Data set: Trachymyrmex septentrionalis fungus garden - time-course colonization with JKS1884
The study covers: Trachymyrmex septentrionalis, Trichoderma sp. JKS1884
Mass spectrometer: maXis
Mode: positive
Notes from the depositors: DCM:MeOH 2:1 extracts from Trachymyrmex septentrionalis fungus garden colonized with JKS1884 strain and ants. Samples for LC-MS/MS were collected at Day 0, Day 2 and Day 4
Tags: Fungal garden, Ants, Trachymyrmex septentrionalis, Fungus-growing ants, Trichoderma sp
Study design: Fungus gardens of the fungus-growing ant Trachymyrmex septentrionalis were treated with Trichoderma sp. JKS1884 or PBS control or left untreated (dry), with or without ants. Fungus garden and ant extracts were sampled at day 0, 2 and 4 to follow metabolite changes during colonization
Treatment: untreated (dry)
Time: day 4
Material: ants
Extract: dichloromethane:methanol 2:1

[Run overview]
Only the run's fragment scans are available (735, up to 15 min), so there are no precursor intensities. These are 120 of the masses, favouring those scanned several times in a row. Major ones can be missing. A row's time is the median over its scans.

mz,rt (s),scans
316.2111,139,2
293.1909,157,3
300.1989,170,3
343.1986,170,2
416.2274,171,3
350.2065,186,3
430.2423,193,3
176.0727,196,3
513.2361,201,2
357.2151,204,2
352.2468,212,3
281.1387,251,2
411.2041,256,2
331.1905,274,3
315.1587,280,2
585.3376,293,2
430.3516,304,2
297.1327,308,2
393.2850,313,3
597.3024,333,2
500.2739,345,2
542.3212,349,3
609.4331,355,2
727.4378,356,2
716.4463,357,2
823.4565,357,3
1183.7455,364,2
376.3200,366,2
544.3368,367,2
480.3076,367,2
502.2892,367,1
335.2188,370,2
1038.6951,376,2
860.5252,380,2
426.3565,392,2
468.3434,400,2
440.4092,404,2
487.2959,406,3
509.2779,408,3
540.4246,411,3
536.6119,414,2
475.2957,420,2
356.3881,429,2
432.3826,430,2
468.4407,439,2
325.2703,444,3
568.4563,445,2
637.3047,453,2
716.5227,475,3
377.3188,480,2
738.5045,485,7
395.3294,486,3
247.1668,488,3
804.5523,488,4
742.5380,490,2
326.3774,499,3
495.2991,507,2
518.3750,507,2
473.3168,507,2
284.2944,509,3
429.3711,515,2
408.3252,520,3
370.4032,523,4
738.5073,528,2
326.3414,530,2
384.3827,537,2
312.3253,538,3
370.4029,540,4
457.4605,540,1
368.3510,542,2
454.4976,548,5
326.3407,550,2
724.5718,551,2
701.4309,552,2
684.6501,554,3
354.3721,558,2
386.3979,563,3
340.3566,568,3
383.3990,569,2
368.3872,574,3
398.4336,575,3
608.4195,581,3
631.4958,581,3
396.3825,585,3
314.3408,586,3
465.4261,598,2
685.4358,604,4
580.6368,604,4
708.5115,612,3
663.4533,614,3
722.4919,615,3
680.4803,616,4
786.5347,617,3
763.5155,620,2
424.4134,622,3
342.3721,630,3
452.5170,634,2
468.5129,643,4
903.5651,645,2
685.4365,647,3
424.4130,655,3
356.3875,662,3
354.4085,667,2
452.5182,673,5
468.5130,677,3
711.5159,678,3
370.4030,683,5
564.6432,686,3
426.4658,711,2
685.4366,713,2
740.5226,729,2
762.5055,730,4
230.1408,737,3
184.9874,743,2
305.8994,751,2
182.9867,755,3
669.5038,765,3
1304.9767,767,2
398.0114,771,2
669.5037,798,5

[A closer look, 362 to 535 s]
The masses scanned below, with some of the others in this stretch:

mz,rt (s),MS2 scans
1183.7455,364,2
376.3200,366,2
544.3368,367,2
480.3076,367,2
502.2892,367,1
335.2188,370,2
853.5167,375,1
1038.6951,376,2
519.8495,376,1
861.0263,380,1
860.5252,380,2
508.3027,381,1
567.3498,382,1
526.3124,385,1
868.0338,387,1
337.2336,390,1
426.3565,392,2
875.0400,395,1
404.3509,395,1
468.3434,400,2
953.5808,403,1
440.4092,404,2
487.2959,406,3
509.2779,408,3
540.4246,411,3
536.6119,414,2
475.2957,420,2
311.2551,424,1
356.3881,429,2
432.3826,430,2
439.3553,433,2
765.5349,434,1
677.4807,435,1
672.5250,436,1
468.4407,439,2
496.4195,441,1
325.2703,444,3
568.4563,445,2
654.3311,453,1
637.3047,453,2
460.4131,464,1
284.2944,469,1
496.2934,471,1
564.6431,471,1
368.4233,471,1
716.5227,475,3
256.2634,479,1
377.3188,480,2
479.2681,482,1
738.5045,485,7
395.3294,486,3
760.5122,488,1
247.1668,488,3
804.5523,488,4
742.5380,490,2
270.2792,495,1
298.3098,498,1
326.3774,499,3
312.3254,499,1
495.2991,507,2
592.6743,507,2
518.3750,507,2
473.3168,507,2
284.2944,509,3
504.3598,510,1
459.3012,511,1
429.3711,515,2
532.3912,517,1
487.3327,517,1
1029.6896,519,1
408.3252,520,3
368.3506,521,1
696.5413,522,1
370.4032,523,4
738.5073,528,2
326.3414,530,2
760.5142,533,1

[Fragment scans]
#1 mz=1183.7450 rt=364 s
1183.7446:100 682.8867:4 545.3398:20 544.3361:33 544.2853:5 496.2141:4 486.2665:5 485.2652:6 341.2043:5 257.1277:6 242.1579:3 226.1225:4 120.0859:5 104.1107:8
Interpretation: Tentative composition C57H100N12NaO13+. Another ion of the same compound would help confirm this.

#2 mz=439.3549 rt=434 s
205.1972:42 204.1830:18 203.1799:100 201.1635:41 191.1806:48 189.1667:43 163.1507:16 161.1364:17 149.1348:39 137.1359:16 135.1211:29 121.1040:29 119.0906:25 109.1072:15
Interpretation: Ion formula C30H47O2+; adduct and structure open. This scan alone may not settle the call. Much of the strong signal is not assigned to this ion.

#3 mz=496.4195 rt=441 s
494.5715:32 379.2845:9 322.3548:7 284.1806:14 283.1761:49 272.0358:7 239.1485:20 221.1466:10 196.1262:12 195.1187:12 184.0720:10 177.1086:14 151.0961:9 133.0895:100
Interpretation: Tentative composition C26H58NO7+.
Assigned peaks: m/z 283.1761 C12H27O7+

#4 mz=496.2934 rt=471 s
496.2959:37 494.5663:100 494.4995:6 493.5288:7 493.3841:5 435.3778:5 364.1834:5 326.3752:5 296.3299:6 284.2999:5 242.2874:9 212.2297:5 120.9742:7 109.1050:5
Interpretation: Tentative composition C28H44NNaO3P+. Another ion of the same compound would help confirm this. Much of the strong signal is not assigned to this ion.

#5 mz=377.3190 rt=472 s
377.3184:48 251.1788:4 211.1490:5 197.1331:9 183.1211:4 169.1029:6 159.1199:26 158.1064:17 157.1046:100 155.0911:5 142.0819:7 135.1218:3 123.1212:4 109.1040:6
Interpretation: Tentative composition C28H41+. Another ion of the same compound would help confirm this. Much of the strong signal is not assigned to this ion.

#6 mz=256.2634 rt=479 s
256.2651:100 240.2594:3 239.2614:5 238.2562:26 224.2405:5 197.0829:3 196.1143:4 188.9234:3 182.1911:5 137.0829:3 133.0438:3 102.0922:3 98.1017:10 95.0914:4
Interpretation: Tentative composition C16H34NO+.

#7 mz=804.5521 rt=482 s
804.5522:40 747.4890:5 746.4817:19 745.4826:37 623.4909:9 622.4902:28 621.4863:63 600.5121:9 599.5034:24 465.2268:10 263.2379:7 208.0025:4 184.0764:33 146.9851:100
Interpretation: Tentatively the lipid PC 36:4 (C44H80NO8P, [M+Na]+).
Assigned peaks: m/z 146.9851 C4H4O4P+; m/z 184.0764 C12H10NO+; m/z 263.2379 C18H31O+; m/z 745.4826 C41H71NaO8P+ loss of C3H9N; m/z 746.4817 C40H70NNaO8P+ loss of C4H10; m/z 804.5522 C44H80NNaO8P+ (precursor)

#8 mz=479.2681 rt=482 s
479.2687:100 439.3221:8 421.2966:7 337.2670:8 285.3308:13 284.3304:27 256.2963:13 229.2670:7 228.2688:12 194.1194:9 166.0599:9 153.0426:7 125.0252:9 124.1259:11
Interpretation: Tentative composition C28H41NaO3P+. Another ion of the same compound would help confirm this.

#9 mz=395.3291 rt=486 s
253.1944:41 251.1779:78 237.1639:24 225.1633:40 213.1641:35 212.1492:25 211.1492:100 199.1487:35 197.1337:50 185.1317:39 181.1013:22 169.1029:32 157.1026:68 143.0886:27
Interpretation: Ion formula C28H43O+; adduct and structure open.

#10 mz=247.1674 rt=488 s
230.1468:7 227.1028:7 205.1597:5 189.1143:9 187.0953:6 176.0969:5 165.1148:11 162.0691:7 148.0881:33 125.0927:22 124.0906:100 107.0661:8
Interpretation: Tentative composition C12H19N6+. This scan alone may not settle the call. Much of the strong signal is not assigned to this ion.

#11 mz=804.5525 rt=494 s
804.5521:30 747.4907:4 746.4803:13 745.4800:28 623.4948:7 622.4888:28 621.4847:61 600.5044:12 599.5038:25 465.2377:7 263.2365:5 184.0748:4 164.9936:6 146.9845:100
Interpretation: Tentatively the lipid PC 36:4 (C44H80NO8P, [M+Na]+).
Assigned peaks: m/z 146.9845 C4H4O4P+; m/z 164.9936 C2H7NaO5P+; m/z 263.2365 C16H32NaO+; m/z 745.4800 C41H71NaO8P+ loss of C3H9N; m/z 746.4803 C40H70NNaO8P+ loss of C4H10; m/z 804.5521 C44H80NNaO8P+ (precursor)

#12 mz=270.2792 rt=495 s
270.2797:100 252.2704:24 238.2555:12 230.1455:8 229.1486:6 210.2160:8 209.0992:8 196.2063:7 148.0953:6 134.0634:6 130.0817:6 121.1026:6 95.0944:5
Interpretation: Tentative composition C17H36NO+.

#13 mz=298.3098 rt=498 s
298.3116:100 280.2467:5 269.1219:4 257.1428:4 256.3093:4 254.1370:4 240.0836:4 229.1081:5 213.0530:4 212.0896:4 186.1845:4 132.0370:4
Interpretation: Tentative composition C19H40NO+.

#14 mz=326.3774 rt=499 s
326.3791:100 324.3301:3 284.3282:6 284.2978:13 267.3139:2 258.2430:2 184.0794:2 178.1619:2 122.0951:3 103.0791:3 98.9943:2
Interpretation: Ion formula C22H48N+; adduct and structure open. This scan alone may not settle the call.

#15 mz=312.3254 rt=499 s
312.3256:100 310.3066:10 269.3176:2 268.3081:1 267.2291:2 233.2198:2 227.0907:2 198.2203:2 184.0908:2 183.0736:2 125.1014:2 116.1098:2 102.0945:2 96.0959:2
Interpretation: Tentative composition C20H42NO+. This scan alone may not settle the call.

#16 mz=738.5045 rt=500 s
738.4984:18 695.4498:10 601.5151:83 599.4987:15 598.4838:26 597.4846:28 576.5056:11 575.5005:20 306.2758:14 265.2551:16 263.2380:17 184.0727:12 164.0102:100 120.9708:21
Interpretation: Tentative composition C39H74NNaO8P+. Likely class: Glycerophospholipids.
Assigned peaks: m/z 164.0102 C2H8NNaO4P+; m/z 263.2380 C18H31O+; m/z 265.2551 C18H33O+; m/z 597.4846 C37H66NaO4+

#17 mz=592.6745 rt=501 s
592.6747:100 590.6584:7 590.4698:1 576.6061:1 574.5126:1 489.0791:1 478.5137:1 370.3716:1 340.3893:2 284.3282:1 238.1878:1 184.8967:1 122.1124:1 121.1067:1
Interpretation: Tentative composition C41H86N+.

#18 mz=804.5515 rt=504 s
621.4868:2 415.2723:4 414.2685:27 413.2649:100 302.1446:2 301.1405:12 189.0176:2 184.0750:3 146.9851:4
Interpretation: Tentative composition C46H79NO8P+. Likely class: Glycerophospholipids. This scan alone may not settle the call.

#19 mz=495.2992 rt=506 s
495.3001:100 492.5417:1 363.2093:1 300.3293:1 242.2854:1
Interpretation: Ion formula C29H45NaO3P+; adduct and structure open. Another ion of the same compound would help confirm this.

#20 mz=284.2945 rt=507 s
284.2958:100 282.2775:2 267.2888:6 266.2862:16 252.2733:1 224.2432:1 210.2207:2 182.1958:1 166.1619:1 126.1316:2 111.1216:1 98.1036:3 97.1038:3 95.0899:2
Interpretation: Likely formula C18H37NO ([M+H]+, ion C18H38NO+).

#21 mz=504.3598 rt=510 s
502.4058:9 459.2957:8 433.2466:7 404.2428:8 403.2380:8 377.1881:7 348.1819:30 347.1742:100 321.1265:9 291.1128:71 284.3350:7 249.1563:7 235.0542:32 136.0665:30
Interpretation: Tentative composition C30H51NO3P+. This scan alone may not settle the call.

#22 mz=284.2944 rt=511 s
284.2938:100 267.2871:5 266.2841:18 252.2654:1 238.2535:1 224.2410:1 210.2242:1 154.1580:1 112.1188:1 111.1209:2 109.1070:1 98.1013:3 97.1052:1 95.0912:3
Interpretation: Candidate ion formulas, none certain: C18H38NO+, score 0.66. The first would be C18H37NO as [M+H]+. If C18H38NO+: assigned ions: 266.2841 C18H36N+, 238.2535 C16H32N+. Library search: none.

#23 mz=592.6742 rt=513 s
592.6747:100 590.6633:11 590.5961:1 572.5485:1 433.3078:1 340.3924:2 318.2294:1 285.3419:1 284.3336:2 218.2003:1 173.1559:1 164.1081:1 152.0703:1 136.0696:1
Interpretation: Tentative composition C41H86N+.

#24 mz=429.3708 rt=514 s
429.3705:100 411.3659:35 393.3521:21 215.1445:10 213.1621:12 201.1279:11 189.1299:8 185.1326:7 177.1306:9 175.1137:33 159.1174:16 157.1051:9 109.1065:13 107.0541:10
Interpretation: Neutral losses: 2 H2O to 393.3521. Candidate ion formulas, none certain: C29H49O2+, score 0.69. If C29H49O2+: fragments: 411.3659 C29H47O+, 393.3521 C29H45+, 215.1445 C15H19O+, 201.1279 C14H17O+, 185.1326 C14H17+, 175.1137 C12H15O+, 159.1174 C12H15+. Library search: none.

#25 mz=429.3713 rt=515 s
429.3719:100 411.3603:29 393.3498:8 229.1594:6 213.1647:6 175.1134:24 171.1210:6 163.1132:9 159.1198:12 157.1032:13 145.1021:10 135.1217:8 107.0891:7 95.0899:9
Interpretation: Ion formula C29H49O2+; adduct and structure open. This scan alone may not settle the call.

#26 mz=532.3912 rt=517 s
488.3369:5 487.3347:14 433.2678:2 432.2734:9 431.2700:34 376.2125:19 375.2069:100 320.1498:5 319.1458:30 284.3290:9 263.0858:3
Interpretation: Tentative composition C32H55NO3P+. This scan alone may not settle the call.

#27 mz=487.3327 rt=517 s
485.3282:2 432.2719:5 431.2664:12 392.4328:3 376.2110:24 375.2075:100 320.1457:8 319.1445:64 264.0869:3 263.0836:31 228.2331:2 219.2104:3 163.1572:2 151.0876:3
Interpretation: Tentative composition C30H48O3P+. This scan alone may not settle the call.

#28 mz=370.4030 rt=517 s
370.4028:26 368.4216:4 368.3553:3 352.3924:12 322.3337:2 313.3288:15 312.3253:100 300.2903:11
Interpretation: Tentative composition C24H52NO+. This scan alone may not settle the call.

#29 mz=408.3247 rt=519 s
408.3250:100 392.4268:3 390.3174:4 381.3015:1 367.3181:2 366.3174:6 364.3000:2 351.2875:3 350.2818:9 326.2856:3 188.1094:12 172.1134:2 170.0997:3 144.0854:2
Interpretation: Neutral losses: H2O to 390.3174, C2H2O to 366.3174. Fragments with one fitting formula: 172.1134 C12H14N+. No confident formula. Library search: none.

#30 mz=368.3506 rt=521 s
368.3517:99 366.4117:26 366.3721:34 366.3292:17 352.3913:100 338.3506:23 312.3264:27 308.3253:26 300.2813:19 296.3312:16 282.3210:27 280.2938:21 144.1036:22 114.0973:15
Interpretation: Tentative composition C23H46NO2+. This scan alone may not settle the call. Much of the strong signal is not assigned to this ion.

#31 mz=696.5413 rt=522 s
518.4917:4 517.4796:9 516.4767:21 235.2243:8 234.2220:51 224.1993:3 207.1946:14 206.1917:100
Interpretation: Tentatively the lipid HexCer 34:3;O2 (C40H73NO8, [M+H]+).
Assigned peaks: m/z 206.1917 C14H24N+; m/z 234.2220 C16H28N+

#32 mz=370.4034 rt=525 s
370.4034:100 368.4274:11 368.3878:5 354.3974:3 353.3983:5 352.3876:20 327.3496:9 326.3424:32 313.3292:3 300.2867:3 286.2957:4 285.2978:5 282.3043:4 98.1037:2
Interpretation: Ion formula C24H52NO+; adduct and structure open. This scan alone may not settle the call.

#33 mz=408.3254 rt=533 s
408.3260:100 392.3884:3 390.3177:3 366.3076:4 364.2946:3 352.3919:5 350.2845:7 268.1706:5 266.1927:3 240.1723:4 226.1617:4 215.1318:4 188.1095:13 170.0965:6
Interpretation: Neutral losses: H2O to 390.3177. No confident formula. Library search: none.

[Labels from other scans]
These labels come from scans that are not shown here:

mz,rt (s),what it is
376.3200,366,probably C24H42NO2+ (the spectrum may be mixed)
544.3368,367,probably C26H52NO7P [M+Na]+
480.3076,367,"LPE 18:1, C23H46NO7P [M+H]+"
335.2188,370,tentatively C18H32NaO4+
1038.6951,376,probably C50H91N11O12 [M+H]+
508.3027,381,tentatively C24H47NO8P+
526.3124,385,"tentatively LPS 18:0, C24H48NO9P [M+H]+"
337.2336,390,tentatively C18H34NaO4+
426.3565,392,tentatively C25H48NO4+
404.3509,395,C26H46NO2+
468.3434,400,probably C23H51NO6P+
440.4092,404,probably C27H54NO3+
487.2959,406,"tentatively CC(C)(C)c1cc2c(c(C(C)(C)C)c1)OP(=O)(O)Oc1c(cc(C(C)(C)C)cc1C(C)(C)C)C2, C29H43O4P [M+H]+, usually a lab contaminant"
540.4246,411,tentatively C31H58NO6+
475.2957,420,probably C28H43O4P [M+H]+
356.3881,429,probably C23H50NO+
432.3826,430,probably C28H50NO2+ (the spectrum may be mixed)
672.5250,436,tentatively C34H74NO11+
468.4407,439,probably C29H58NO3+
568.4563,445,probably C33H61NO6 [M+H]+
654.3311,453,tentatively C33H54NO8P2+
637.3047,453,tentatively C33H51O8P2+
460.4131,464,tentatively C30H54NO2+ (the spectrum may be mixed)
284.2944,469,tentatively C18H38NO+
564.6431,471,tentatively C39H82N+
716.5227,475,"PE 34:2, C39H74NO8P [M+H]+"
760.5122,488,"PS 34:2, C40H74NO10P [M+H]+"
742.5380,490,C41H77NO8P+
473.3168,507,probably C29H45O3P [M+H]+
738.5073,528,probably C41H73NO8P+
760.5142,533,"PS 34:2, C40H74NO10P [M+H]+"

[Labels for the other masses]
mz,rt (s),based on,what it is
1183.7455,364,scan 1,tentatively C57H100N12NaO13+
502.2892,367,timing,probably [M+Na]+ of the molecule that gives 480.3076 (LPE 18:1)
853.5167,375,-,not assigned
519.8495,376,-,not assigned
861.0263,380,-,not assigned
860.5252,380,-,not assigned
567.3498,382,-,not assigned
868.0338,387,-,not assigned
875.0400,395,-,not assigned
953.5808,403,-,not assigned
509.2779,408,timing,"probably [M+Na]+ of the molecule that gives 487.2959 (C29H43O4P), usually a lab contaminant"
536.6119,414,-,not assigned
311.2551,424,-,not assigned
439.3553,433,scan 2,probably C30H47O2+ (the spectrum may be mixed)
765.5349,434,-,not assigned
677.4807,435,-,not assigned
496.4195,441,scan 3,tentatively C26H58NO7+
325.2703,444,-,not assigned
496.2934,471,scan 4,tentatively C28H44NNaO3P+ (the spectrum may be mixed)
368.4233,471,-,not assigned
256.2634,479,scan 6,tentatively C16H34NO+
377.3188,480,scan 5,tentatively C28H41+ (the spectrum may be mixed)
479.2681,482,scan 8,tentatively C28H41NaO3P+
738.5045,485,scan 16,tentatively C39H74NNaO8P+
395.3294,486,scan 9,probably C28H43O+
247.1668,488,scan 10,tentatively C12H19N6+ (the spectrum may be mixed)
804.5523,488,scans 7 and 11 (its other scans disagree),"tentatively PC 36:4, C44H80NO8P [M+Na]+"
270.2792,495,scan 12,tentatively C17H36NO+
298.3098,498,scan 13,tentatively C19H40NO+
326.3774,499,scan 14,probably C22H48N+
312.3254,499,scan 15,tentatively C20H42NO+
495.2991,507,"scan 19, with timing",probably [M+Na]+ of the molecule that gives 473.3168 (C29H45O3P)
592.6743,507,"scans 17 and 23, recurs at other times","tentatively C41H86N+ (perhaps background, or a peak's tail)"
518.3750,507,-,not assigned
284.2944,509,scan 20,probably C18H37NO [M+H]+
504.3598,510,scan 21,tentatively C30H51NO3P+
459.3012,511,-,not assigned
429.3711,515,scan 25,probably C29H49O2+
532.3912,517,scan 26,tentatively C32H55NO3P+
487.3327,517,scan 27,tentatively C30H48O3P+
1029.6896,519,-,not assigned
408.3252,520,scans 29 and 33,not assigned
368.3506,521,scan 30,tentatively C23H46NO2+ (the spectrum may be mixed)
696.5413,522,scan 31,"tentatively HexCer 34:3;O2, C40H73NO8 [M+H]+"
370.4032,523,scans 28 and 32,tentatively C24H52NO+
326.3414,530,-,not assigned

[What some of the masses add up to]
- At 367 s, 2 masses probably come from one molecule, LPE 18:1 (C23H46NO7P): 480.3076 [M+H]+ and 502.2892 [M+Na]+.
- At 406 s, 2 masses probably come from one molecule, tentatively CC(C)(C)c1cc2c(c(C(C)(C)C)c1)OP(=O)(O)Oc1c(cc(C(C)(C)C)cc1C(C)(C)C)C2 (C29H43O4P), usually a lab contaminant: 487.2959 [M+H]+ and 509.2779 [M+Na]+.
- At 507 s, 2 masses probably come from one molecule, C29H45O3P: 473.3168 [M+H]+ and 495.2991 [M+Na]+.